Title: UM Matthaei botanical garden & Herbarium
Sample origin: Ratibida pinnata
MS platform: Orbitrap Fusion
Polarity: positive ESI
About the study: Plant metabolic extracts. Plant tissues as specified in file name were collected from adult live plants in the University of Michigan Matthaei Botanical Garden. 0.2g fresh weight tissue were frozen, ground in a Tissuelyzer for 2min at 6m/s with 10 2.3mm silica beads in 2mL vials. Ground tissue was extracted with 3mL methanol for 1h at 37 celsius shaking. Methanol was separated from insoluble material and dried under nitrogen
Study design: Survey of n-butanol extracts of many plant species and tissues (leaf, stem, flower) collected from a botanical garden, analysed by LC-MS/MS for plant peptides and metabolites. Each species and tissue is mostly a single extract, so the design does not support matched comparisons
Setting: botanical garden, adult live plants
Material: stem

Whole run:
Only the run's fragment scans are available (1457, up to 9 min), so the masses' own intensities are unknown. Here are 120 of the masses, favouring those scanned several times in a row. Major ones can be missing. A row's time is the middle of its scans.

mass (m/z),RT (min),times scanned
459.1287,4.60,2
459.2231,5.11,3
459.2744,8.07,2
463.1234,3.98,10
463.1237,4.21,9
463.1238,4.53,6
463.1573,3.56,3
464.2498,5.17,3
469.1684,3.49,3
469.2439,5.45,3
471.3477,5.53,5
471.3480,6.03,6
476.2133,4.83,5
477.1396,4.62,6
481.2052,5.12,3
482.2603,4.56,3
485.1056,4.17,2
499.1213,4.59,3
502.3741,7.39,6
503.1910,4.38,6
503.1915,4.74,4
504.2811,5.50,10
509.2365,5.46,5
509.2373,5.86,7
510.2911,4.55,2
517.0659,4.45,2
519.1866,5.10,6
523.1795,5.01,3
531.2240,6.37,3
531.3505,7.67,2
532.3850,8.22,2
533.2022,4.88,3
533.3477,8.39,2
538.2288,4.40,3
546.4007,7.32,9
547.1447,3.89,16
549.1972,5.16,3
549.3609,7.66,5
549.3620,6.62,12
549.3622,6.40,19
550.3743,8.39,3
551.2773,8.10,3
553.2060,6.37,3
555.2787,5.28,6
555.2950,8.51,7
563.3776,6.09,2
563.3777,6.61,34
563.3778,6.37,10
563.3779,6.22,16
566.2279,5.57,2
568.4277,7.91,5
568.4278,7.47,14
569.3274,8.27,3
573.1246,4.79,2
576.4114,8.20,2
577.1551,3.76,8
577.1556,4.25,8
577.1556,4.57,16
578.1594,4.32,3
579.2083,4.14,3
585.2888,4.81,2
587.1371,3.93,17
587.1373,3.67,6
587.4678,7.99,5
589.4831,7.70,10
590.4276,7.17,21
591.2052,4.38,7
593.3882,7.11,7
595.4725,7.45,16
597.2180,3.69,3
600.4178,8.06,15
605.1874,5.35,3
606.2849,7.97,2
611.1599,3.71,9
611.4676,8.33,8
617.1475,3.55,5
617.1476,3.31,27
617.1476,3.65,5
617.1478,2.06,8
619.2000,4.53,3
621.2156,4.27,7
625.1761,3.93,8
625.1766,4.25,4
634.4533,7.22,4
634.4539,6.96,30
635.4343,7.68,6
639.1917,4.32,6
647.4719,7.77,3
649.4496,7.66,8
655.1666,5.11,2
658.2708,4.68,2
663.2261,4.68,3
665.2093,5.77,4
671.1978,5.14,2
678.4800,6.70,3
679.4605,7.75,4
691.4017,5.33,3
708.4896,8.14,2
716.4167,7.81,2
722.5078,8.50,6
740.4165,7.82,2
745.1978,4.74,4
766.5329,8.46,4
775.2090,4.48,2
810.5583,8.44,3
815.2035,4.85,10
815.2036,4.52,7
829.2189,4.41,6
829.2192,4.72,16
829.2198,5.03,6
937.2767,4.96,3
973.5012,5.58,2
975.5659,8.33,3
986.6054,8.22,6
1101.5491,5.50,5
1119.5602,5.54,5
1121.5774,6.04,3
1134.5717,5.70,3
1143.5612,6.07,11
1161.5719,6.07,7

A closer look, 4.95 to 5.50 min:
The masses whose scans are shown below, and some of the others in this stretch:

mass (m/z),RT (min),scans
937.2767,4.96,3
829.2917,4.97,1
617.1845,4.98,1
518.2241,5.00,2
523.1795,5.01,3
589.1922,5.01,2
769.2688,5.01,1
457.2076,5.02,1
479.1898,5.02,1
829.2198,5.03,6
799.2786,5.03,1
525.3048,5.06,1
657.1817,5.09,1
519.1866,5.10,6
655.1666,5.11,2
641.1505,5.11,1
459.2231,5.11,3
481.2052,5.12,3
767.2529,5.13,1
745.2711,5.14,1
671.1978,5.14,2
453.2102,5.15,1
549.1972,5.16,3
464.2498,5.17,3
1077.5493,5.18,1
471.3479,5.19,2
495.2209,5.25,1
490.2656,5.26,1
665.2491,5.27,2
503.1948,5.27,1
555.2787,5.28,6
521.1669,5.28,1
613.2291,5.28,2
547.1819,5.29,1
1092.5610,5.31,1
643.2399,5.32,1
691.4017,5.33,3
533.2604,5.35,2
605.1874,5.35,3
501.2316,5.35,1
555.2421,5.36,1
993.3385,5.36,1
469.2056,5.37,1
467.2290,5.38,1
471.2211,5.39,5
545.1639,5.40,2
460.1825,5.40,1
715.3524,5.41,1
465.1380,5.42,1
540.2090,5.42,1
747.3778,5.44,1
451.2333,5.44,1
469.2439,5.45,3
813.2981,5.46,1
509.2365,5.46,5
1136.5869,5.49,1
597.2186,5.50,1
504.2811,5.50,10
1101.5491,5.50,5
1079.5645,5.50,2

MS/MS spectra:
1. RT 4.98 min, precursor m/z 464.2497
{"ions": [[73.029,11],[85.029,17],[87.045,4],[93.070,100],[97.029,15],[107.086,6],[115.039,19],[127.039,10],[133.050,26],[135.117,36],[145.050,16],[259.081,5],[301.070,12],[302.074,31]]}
C21H38NO10+; most likely C21H34O10 as [M+NH4]+. No structure assigned. (p = 0.97). Likely class: Prenol lipids.
Possible structures for C21H34O10 [M+NH4]+ (probability):
CC1(C)C2CC=C(COC3OC(COC4OCC(O)(CO)C4O)C(O)C(O)C3O)C1C2 (7%)
CC1(C)C2CC=C(COC3OC(COC4OC(CO)C(O)C4O)C(O)C(O)C3O)C1C2 (6%)
CC1(C)C2C=C(COC3OC(COC4OCC(O)(CO)C4O)C(O)C(O)C3O)CC1C2 (6%)
CC1(C)C2CC=C(COC3OC(COC4OCC(O)C(O)C4O)C(O)C(O)C3O)C1C2 (5%)
something else (76%)
Annotated peaks:
73.029: C3H5O2+
85.029: C4H5O2+
87.045: C4H7O2+
93.070: C7H9+
97.029: C5H5O2+
107.086: C8H11+
115.039: C5H7O3+
127.039: C6H7O3+
133.050: C5H9O4+
135.117: C10H15+
145.050: C6H9O4+
259.081: C11H15O7+

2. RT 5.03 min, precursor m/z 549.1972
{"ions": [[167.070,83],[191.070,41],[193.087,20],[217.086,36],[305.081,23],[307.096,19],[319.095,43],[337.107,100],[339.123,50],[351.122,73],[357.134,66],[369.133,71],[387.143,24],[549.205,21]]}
Tentatively COc1cc(C2Oc3c(OC)cc(C=CC=O)cc3C2COC2OC(CO)C(O)C(O)C2O)cc(OC)c1O or a related isomer (C27H32O12, [M+H]+). (p = 0.51). Likely class: 2-arylbenzofuran flavonoids.
Possible structures for C27H32O12 [M+H]+ (probability):
COc1cc(C2Oc3c(OC)cc(C=CC=O)cc3C2COC2OC(CO)C(O)C(O)C2O)cc(OC)c1O (29%)
something else (71%)
Annotated peaks:
167.070: C9H11O3+
191.070: C11H11O3+
193.087: C11H13O3+
217.086: C13H13O3+
307.096: C19H15O4+
337.107: C20H17O5+
339.123: C20H19O5+
351.122: C21H19O5+
357.134: C20H21O6+
369.133: C21H21O6+
387.143: C21H23O7+

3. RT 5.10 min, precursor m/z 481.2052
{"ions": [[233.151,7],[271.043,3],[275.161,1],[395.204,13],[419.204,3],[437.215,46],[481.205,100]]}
C22H34NaO10+; most likely C22H34O10 as [M+Na]+. No structure assigned. (p = 0.97).
Possible structures for C22H34O10 [M+Na]+ (probability):
CC1=CC(=O)CC(C)(C)C1CCC(C)OC1OC(COC(=O)CC(=O)O)C(O)C(O)C1O (35%)
something else (65%)
Annotated peaks:
233.151: C13H22NaO2+
271.043: C9H12NaO8+
395.204: C19H32NaO7+ (loss of C3H2O3)
419.204: C21H32NaO7+ (loss of CH2O3)
437.215: C21H34NaO8+ (loss of CO2)
481.205: precursor

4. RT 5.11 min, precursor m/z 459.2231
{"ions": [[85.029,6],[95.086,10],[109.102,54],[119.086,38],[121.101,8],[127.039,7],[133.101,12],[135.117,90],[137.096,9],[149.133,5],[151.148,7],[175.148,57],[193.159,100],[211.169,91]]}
Comes out with scan 3, and together they fit one molecule, C22H34O10, as [M+Na]+ there and [M+H]+ here. Tentatively CC1=CC(=O)CC(C)(C)C1CCC(C)OC1OC(COC(=O)CC(=O)O)C(O)C(O)C1O or a related isomer (C22H34O10, [M+H]+). (p = 0.70). Likely class: Fatty Acyls.
Annotated peaks:
85.029: C4H5O2+
95.086: C7H11+
109.102: C8H13+
119.086: C9H11+
121.101: C9H13+
127.039: C6H7O3+
133.101: C10H13+
135.117: C10H15+
137.096: C9H13O+
149.133: C11H17+
151.148: C11H19+
175.148: C13H19+
193.159: C13H21O+
211.169: C13H23O2+

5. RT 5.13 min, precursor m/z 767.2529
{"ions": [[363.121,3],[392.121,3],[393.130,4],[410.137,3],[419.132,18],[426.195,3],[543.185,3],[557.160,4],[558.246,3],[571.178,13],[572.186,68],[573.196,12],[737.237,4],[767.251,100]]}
C37H44NaO16+; most likely C37H44O16 as [M+Na]+. No structure assigned. (p = 0.95). Likely class: 2-arylbenzofuran flavonoids.
Annotated peaks:
363.121: C20H20NaO5+
393.130: C21H22NaO6+
419.132: C19H24NaO9+
543.185: C26H32NaO11+
571.178: C27H32NaO12+
572.186: C27H33NaO12+•
767.251: precursor

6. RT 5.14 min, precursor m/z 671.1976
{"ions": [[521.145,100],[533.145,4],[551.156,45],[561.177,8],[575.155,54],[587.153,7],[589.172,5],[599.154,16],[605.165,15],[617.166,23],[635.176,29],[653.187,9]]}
C33H35O15+; most likely C33H34O15 as [M+H]+. No structure assigned. (p = 0.89).
Annotated peaks:
521.145: C28H25O10+
533.145: C29H25O10+
551.156: C29H27O11+
561.177: C31H29O10+
575.155: C31H27O11+
587.153: C32H27O11+
589.172: C32H29O11+
599.154: C33H27O11+
605.165: C32H29O12+
617.166: C33H29O12+ (loss of 3 H2O)
635.176: C33H31O13+ (loss of 2 H2O)
653.187: C33H33O14+ (loss of H2O)

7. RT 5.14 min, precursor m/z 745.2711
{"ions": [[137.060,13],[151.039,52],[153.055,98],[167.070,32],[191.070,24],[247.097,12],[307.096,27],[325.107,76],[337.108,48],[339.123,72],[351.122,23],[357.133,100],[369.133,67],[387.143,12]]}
Elutes with scan 5, and together they fit one molecule, C37H44O16, as [M+Na]+ there and [M+H]+ here. So this ion is probably C37H45O16+.
Annotated peaks:
137.060: C8H9O2+
151.039: C8H7O3+
153.055: C8H9O3+
167.070: C9H11O3+
191.070: C11H11O3+
247.097: C14H15O4+
307.096: C19H15O4+
325.107: C19H17O5+
337.108: C20H17O5+
339.123: C20H19O5+
351.122: C21H19O5+
357.133: C20H21O6+
369.133: C21H21O6+
387.143: C21H23O7+

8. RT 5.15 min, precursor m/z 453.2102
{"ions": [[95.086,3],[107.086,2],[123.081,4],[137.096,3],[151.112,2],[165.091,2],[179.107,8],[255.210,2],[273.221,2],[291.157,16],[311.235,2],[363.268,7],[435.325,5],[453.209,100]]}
Tentative composition C21H34NaO9+. (p = 0.88).
Annotated peaks:
95.086: C7H11+
107.086: C8H11+
123.081: C8H11O+
137.096: C9H13O+
151.112: C10H15O+
165.091: C10H13O2+
179.107: C11H15O2+
273.221: C19H29O+
291.157: C15H24NaO4+
453.209: precursor

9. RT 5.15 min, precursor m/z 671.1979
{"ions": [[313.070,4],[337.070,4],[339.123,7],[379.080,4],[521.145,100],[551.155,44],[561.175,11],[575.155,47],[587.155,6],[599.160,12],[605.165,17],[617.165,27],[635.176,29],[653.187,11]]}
C33H35O15+; most likely C33H34O15 as [M+H]+. No structure assigned. (p = 0.88).
Annotated peaks:
337.070: C19H13O6+
339.123: C20H19O5+
521.145: C28H25O10+
551.155: C29H27O11+
561.175: C31H29O10+
575.155: C31H27O11+
587.155: C32H27O11+
605.165: C32H29O12+
617.165: C33H29O12+ (loss of 3 H2O)
635.176: C33H31O13+ (loss of 2 H2O)
653.187: C33H33O14+ (loss of H2O)

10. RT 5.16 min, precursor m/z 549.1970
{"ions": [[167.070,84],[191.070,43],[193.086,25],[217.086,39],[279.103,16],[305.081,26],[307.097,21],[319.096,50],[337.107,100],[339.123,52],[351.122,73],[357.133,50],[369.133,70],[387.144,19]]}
Tentatively COc1cc(C2Oc3c(OC)cc(C=CC=O)cc3C2COC2OC(CO)C(O)C(O)C2O)cc(OC)c1O or a related isomer (C27H32O12, [M+H]+). (p = 0.51).
Possible structures for C27H32O12 [M+H]+ (probability):
COc1cc(C2Oc3c(OC)cc(C=CC=O)cc3C2COC2OC(CO)C(O)C(O)C2O)cc(OC)c1O (29%)
something else (71%)
Annotated peaks:
167.070: C9H11O3+
191.070: C11H11O3+
193.086: C11H13O3+
217.086: C13H13O3+
279.103: C18H15O3+
307.097: C19H15O4+
337.107: C20H17O5+
339.123: C20H19O5+
351.122: C21H19O5+
357.133: C20H21O6+
369.133: C21H21O6+
387.144: C21H23O7+

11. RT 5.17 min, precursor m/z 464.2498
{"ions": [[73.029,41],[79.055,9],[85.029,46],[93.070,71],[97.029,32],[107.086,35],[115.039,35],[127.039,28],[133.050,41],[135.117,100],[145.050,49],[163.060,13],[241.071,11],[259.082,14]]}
C21H38NO10+; most likely C21H34O10 as [M+NH4]+. No structure assigned. (p = 0.99). Likely class: Prenol lipids.
Possible structures for C21H34O10 [M+NH4]+ (probability):
CC1(C)C2CC=C(COC3OC(COC4OCC(O)(CO)C4O)C(O)C(O)C3O)C1C2 (7%)
CC1(C)C2CC=C(COC3OC(COC4OC(CO)C(O)C4O)C(O)C(O)C3O)C1C2 (6%)
CC1(C)C2C=C(COC3OC(COC4OCC(O)(CO)C4O)C(O)C(O)C3O)CC1C2 (6%)
CC1(C)C2CC=C(COC3OC(COC4OCC(O)C(O)C4O)C(O)C(O)C3O)C1C2 (5%)
something else (76%)
Annotated peaks:
73.029: C3H5O2+
79.055: C6H7+
85.029: C4H5O2+
93.070: C7H9+
97.029: C5H5O2+
107.086: C8H11+
115.039: C5H7O3+
127.039: C6H7O3+
133.050: C5H9O4+
135.117: C10H15+
145.050: C6H9O4+
163.060: C6H11O5+
241.071: C11H13O6+
259.082: C11H15O7+

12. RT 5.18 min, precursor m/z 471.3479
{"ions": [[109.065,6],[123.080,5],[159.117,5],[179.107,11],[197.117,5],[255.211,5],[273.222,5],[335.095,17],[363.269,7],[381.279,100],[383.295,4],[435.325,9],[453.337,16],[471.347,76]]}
Composition C30H47O4+; not identified further. (p = 1.00).
Annotated peaks:
109.065: C7H9O+
123.080: C8H11O+
159.117: C12H15+
179.107: C11H15O2+
197.117: C11H17O3+
255.211: C19H27+
273.222: C19H29O+
381.279: C26H37O2+ (loss of C4H10O2)
435.325: C30H43O2+ (loss of 2 H2O)
453.337: C30H45O3+ (loss of H2O)
471.347: precursor

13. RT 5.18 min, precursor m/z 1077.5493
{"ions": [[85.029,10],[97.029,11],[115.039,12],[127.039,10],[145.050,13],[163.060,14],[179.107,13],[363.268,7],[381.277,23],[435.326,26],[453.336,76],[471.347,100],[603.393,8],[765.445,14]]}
C52H85O23+; most likely C52H84O23 as [M+H]+. No structure assigned. (p = 0.79).
Annotated peaks:
85.029: C4H5O2+
97.029: C5H5O2+
115.039: C5H7O3+
127.039: C6H7O3+
145.050: C6H9O4+
163.060: C6H11O5+
179.107: C11H15O2+
363.268: C26H35O+
435.326: C30H43O2+
453.336: C30H45O3+
471.347: C30H47O4+
765.445: C41H65O13+

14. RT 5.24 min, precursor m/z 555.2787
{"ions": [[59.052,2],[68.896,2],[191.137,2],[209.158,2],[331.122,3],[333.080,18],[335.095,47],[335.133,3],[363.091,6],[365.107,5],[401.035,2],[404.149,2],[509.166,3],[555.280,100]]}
C26H44NaO11+; most likely C26H44O11 as [M+Na]+. No structure assigned. (p = 0.97).
Annotated peaks:
333.080: C11H18NaO10+
335.095: C11H20NaO10+
335.133: C14H23O9+
555.280: precursor

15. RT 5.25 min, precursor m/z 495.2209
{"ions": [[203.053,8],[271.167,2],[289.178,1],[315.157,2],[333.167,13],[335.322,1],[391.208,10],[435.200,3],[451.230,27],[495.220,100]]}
C23H36NaO10+; most likely C23H36O10 as [M+Na]+. No structure assigned. (p = 0.98).
Annotated peaks:
203.053: C6H12NaO6+
271.167: C16H24NaO2+
315.157: C17H24NaO4+
333.167: C17H26NaO5+
391.208: C20H32NaO6+
435.200: C21H32NaO8+ (loss of C2H4O2)
451.230: C22H36NaO8+ (loss of CO2)
495.220: precursor

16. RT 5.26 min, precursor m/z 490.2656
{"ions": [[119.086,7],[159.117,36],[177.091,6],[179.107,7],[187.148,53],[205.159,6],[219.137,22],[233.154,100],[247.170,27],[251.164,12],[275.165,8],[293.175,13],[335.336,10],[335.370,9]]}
Comes out with scan 15, and together they fit one molecule, C23H36O10, as [M+Na]+ there and [M+NH4]+ here. So this ion is probably C23H40NO10+.
Annotated peaks:
119.086: C9H11+
159.117: C12H15+
177.091: C11H13O2+
179.107: C11H15O2+
187.148: C14H19+
205.159: C14H21O+
233.154: C15H21O2+
247.170: C16H23O2+
251.164: C15H23O3+
293.175: C17H25O4+

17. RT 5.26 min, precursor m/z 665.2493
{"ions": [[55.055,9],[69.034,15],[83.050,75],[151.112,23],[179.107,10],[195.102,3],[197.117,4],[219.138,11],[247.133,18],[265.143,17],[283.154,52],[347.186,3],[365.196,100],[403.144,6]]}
Tentative composition C38H37N2O9+. Another ion of the same compound would help confirm this. (p = 0.62).
Annotated peaks:
55.055: C4H7+
69.034: C4H5O+
83.050: C5H7O+
151.112: C10H15O+
179.107: C11H15O2+
197.117: C11H17O3+
219.138: C14H19O2+
247.133: C15H19O3+
265.143: C15H21O4+
283.154: C15H23O5+
403.144: C27H19N2O2+

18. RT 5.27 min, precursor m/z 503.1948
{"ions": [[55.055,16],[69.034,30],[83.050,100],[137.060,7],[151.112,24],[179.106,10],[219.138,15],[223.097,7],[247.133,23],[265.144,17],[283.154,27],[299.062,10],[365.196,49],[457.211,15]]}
By mass alone: 151.112 C10H15O+, 83.050 C5H7O+. Ranked ion formulas (unconfirmed): C25H32N2O7P+, score 0.26. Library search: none.

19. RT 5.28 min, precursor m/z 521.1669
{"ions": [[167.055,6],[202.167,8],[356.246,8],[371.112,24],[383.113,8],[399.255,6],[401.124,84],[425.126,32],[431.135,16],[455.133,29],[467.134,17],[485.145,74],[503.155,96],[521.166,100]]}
C25H29O12+; most likely C25H28O12 as [M+H]+. No structure assigned. (p = 0.76).
Annotated peaks:
167.055: C5H11O6+
371.112: C20H19O7+
383.113: C21H19O7+
401.124: C21H21O8+
431.135: C22H23O9+ (loss of C3H6O3)
455.133: C24H23O9+
467.134: C25H23O9+ (loss of 3 H2O)
485.145: C25H25O10+ (loss of 2 H2O)
503.155: C25H27O11+ (loss of H2O)
521.166: precursor

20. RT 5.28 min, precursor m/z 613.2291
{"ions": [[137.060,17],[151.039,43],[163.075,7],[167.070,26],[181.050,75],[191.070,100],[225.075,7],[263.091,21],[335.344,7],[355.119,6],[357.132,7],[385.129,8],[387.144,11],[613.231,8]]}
C32H37O12+; most likely C32H36O12 as [M+H]+. No structure assigned. (p = 0.88). Likely class: Furanoid lignans.
Annotated peaks:
137.060: C8H9O2+
151.039: C8H7O3+
163.075: C10H11O2+
167.070: C9H11O3+
181.050: C9H9O4+
191.070: C11H11O3+
263.091: C14H15O5+
355.119: C20H19O6+
357.132: C20H21O6+
385.129: C21H21O7+
387.144: C21H23O7+
613.231: precursor

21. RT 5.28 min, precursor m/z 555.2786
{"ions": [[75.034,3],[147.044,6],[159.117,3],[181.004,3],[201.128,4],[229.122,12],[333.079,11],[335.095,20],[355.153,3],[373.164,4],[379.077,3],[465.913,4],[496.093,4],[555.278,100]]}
Tentative composition C26H44NaO11+. (p = 0.61).
Annotated peaks:
147.044: C9H7O2+
159.117: C12H15+
201.128: C14H17O+
229.122: C15H17O2+
333.079: C11H18NaO10+
335.095: C11H20NaO10+
555.278: precursor

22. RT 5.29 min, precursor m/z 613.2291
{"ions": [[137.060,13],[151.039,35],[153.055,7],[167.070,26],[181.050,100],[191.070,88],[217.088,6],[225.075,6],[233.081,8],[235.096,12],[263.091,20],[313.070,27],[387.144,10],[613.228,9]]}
C32H37O12+; most likely C32H36O12 as [M+H]+. No structure assigned. (p = 0.87).
Annotated peaks:
137.060: C8H9O2+
151.039: C8H7O3+
153.055: C8H9O3+
167.070: C9H11O3+
181.050: C9H9O4+
191.070: C11H11O3+
225.075: C11H13O5+
233.081: C13H13O4+
235.096: C13H15O4+
263.091: C14H15O5+
313.070: C17H13O6+
387.144: C21H23O7+
613.228: precursor

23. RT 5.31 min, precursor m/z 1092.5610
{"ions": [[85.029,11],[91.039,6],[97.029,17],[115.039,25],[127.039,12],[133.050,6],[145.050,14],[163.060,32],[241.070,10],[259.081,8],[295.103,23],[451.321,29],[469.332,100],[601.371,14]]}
C52H86NO23+; most likely C52H82O23 as [M+NH4]+. No structure assigned. (p = 0.96). Likely class: Prenol lipids.
Possible structures for C52H82O23 [M+NH4]+ (probability):
CC1(C=O)CCC23C(=O)OC4(CCC5C6(C)CCC(OC7OCC(OC8OC(CO)C(O)C(O)C8OC8OCC(O)C(O)C8O)C(O)C7OC7OC(CO)C(O)C(O)C7O)C(C)(C)C6CCC5(C)C4(C)CC2O)C3C1 (21%)
something else (79%)
Annotated peaks:
85.029: C4H5O2+
91.039: C3H7O3+
97.029: C5H5O2+
115.039: C5H7O3+
127.039: C6H7O3+
133.050: C5H9O4+
145.050: C6H9O4+
163.060: C6H11O5+
241.070: C11H13O6+
259.081: C11H15O7+
295.103: C11H19O9+
451.321: C30H43O3+
469.332: C30H45O4+

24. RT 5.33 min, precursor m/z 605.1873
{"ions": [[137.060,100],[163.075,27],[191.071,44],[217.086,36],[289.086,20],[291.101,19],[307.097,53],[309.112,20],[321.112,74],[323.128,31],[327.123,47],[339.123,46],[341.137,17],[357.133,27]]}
C29H33O14+; most likely C29H32O14 as [M+H]+. No structure assigned. (p = 0.83).
Annotated peaks:
137.060: C8H9O2+
163.075: C10H11O2+
191.071: C11H11O3+
217.086: C13H13O3+
289.086: C19H13O3+
291.101: C19H15O3+
307.097: C19H15O4+
309.112: C19H17O4+
321.112: C20H17O4+
323.128: C20H19O4+
327.123: C19H19O5+
339.123: C20H19O5+
357.133: C20H21O6+

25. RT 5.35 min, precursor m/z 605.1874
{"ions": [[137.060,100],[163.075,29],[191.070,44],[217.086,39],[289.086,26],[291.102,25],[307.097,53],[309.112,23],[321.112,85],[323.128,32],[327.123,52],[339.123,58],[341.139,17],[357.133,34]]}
C29H33O14+; most likely C29H32O14 as [M+H]+. No structure assigned. (p = 0.83).
Annotated peaks:
137.060: C8H9O2+
163.075: C10H11O2+
191.070: C11H11O3+
217.086: C13H13O3+
289.086: C19H13O3+
291.102: C19H15O3+
307.097: C19H15O4+
309.112: C19H17O4+
321.112: C20H17O4+
323.128: C20H19O4+
327.123: C19H19O5+
339.123: C20H19O5+
341.139: C20H21O5+
357.133: C20H21O6+

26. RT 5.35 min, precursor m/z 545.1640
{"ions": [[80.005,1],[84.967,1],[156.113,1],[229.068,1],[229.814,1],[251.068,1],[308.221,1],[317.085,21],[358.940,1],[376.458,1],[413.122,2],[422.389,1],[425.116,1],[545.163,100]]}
C25H30NaO12+; most likely C25H30O12 as [M+Na]+. No structure assigned. This scan alone may not settle the call. (p = 0.91).
Annotated peaks:
229.068: C8H14NaO6+
251.068: C14H12NaO3+
317.085: C11H18NaO9+
545.163: precursor

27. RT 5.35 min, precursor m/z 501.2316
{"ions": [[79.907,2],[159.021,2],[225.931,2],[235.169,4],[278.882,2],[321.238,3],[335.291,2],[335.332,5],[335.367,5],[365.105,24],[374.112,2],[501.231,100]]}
Tentative composition C22H38NaO11+. This scan alone may not settle the call. (p = 0.87).
Annotated peaks:
235.169: C15H23O2+
365.105: C12H22NaO11+
501.231: precursor

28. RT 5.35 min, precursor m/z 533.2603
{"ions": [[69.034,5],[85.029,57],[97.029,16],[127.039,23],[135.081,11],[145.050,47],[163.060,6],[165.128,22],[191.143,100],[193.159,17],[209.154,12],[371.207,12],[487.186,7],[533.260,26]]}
Composition C25H41O12+; not identified further. (p = 0.98).
Annotated peaks:
69.034: C4H5O+
85.029: C4H5O2+
97.029: C5H5O2+
127.039: C6H7O3+
135.081: C9H11O+
145.050: C6H9O4+
163.060: C6H11O5+
165.128: C11H17O+
191.143: C13H19O+
193.159: C13H21O+
209.154: C13H21O2+
371.207: C19H31O7+
533.260: precursor

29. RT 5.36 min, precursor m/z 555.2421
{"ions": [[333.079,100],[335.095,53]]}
Tentative composition C25H40NaO12+. (p = 0.82).
Annotated peaks:
333.079: C11H18NaO10+
335.095: C11H20NaO10+

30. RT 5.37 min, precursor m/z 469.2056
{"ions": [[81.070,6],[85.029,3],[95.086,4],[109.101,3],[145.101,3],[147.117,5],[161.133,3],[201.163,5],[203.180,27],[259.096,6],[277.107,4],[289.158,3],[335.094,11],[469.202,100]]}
By mass alone: 161.133 C12H17+, 147.117 C11H15+, 145.101 C11H13+, 109.101 C8H13+, 95.086 C7H11+, 85.029 C4H5O2+, 81.070 C6H9+. Formula: undetermined. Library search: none.

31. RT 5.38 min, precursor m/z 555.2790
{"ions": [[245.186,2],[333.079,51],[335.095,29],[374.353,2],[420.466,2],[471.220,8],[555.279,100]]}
C26H44NaO11+; most likely C26H44O11 as [M+Na]+. No structure assigned. (p = 0.98). Likely class: Prenol lipids.
Annotated peaks:
333.079: C11H18NaO10+
335.095: C11H20NaO10+
471.220: C21H36NaO10+ (loss of C5H8O)
555.279: precursor

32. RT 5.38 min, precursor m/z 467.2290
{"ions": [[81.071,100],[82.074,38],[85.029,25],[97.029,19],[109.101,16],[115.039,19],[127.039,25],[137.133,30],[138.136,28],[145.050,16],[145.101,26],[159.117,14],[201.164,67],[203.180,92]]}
Tentative composition C24H35O9+. Another ion of the same compound would help confirm this. (p = 0.73).
Annotated peaks:
81.071: C6H9+
85.029: C4H5O2+
97.029: C5H5O2+
109.101: C8H13+
115.039: C5H7O3+
127.039: C6H7O3+
137.133: C10H17+
145.050: C6H9O4+
145.101: C11H13+
159.117: C12H15+
201.164: C15H21+
203.180: C15H23+

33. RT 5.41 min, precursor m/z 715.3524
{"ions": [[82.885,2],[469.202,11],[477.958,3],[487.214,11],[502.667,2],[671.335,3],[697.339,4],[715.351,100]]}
Level 4: C40H47FN4O7 | [M+H]+.
Annotated peaks:
671.335: C39H46FN3O6+•
697.339: C40H46FN4O6+ (loss of H2O)
715.351: precursor

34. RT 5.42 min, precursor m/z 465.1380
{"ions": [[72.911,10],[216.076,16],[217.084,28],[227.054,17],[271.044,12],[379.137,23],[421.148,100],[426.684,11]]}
Neutral losses: CO2 to 421.148, C3H2O3 to 379.137. Ranked ion formulas (unconfirmed): C20H26NaO11+, score 0.33. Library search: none.

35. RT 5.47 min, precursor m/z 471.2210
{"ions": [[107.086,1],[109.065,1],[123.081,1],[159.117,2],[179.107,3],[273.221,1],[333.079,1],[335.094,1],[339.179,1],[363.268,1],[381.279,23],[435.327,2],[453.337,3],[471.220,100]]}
Tentative composition C21H36NaO10+. This scan alone may not settle the call.

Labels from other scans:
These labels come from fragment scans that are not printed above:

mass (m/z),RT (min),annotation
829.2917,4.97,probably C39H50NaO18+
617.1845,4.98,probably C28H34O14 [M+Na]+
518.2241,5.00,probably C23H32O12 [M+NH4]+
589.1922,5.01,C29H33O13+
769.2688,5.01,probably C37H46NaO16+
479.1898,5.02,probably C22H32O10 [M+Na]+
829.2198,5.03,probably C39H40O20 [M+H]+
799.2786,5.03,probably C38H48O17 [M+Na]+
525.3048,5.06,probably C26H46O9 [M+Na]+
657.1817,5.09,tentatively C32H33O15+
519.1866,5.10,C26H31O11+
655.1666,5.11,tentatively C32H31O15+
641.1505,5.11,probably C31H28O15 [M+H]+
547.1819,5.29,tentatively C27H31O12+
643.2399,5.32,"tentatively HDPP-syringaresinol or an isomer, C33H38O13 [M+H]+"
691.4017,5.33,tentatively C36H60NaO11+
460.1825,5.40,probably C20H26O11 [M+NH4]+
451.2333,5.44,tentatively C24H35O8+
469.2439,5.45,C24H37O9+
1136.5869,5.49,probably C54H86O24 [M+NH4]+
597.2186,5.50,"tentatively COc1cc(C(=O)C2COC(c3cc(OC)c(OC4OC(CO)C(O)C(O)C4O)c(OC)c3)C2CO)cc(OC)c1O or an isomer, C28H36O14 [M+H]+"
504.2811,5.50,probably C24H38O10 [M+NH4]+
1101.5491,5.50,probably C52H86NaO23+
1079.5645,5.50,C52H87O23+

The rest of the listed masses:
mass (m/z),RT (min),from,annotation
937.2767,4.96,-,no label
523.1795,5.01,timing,probably [M+Na]+ of the molecule that gives 518.2241 (C23H32O12)
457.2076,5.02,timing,probably [M+H]+ of the molecule that gives 479.1898 (C22H32O10)
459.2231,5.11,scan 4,"tentatively CC1=CC(=O)CC(C)(C)C1CCC(C)OC1OC(COC(=O)CC(=O)O)C(O)C(O)C1O or an isomer, C22H34O10 [M+H]+"
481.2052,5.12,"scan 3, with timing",probably [M+Na]+ of the molecule that gives 459.2231 (C22H34O10)
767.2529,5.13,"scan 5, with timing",probably [M+Na]+ of the molecule that gives 745.2711 (C37H44O16)
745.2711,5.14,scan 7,probably C37H44O16 [M+H]+
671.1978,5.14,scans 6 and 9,probably C33H34O15 [M+H]+
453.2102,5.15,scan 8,tentatively C21H34NaO9+
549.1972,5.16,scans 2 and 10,"tentatively COc1cc(C2Oc3c(OC)cc(C=CC=O)cc3C2COC2OC(CO)C(O)C(O)C2O)cc(OC)c1O or an isomer, C27H32O12 [M+H]+"
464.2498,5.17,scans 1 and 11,probably C21H34O10 [M+NH4]+
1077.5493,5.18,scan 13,probably C52H84O23 [M+H]+
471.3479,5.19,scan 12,C30H47O4+
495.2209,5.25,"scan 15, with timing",probably [M+Na]+ of the molecule that gives 490.2656 (C23H36O10)
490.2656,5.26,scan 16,probably C23H36O10 [M+NH4]+
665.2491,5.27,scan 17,tentatively C38H37N2O9+
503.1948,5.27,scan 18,no label
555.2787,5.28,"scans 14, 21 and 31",probably C26H44O11 [M+Na]+
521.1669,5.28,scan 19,probably C25H28O12 [M+H]+
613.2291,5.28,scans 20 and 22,probably C32H36O12 [M+H]+
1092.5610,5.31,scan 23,probably C52H82O23 [M+NH4]+
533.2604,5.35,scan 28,C25H41O12+
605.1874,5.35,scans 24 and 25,probably C29H32O14 [M+H]+
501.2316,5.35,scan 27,tentatively C22H38NaO11+
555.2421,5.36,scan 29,tentatively C25H40NaO12+
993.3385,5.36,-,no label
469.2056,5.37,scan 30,no label
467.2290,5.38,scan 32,tentatively C24H35O9+
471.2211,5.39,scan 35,tentatively C21H36NaO10+
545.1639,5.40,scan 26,probably C25H30O12 [M+Na]+
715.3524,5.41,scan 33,probably C40H47FN4O7 [M+H]+
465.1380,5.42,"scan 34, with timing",probably [M+Na]+ of the molecule that gives 460.1825 (C20H26O11)
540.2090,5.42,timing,probably [M+NH4]+ of the molecule that gives 545.1639 (C25H30O12)
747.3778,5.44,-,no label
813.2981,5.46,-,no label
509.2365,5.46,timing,probably [M+Na]+ of the molecule that gives 504.2811 (C24H38O10)

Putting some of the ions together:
- At 5.00 min, 2 masses probably come from one molecule, C23H32O12: 518.2241 [M+NH4]+ and 523.1795 [M+Na]+.
- At 5.02 min, 2 masses probably come from one molecule, C22H32O10: 479.1898 [M+Na]+ and 457.2076 [M+H]+.
- At 5.11 min, 2 masses probably come from one molecule, tentatively CC1=CC(=O)CC(C)(C)C1CCC(C)OC1OC(COC(=O)CC(=O)O)C(O)C(O)C1O or an isomer (C22H34O10): 459.2231 [M+H]+ and 481.2052 [M+Na]+.
- At 5.14 min, 2 masses probably come from one molecule, C37H44O16: 745.2711 [M+H]+ and 767.2529 [M+Na]+.
- At 5.26 min, 2 masses probably come from one molecule, C23H36O10: 490.2656 [M+NH4]+ and 495.2209 [M+Na]+.
- At 5.40 min, 2 masses probably come from one molecule, C25H30O12: 545.1639 [M+Na]+ and 540.2090 [M+NH4]+.
- At 5.40 min, 2 masses probably come from one molecule, C20H26O11: 460.1825 [M+NH4]+ and 465.1380 [M+Na]+.
- At 5.50 min, 2 masses probably come from one molecule, C24H38O10: 504.2811 [M+NH4]+ and 509.2365 [M+Na]+.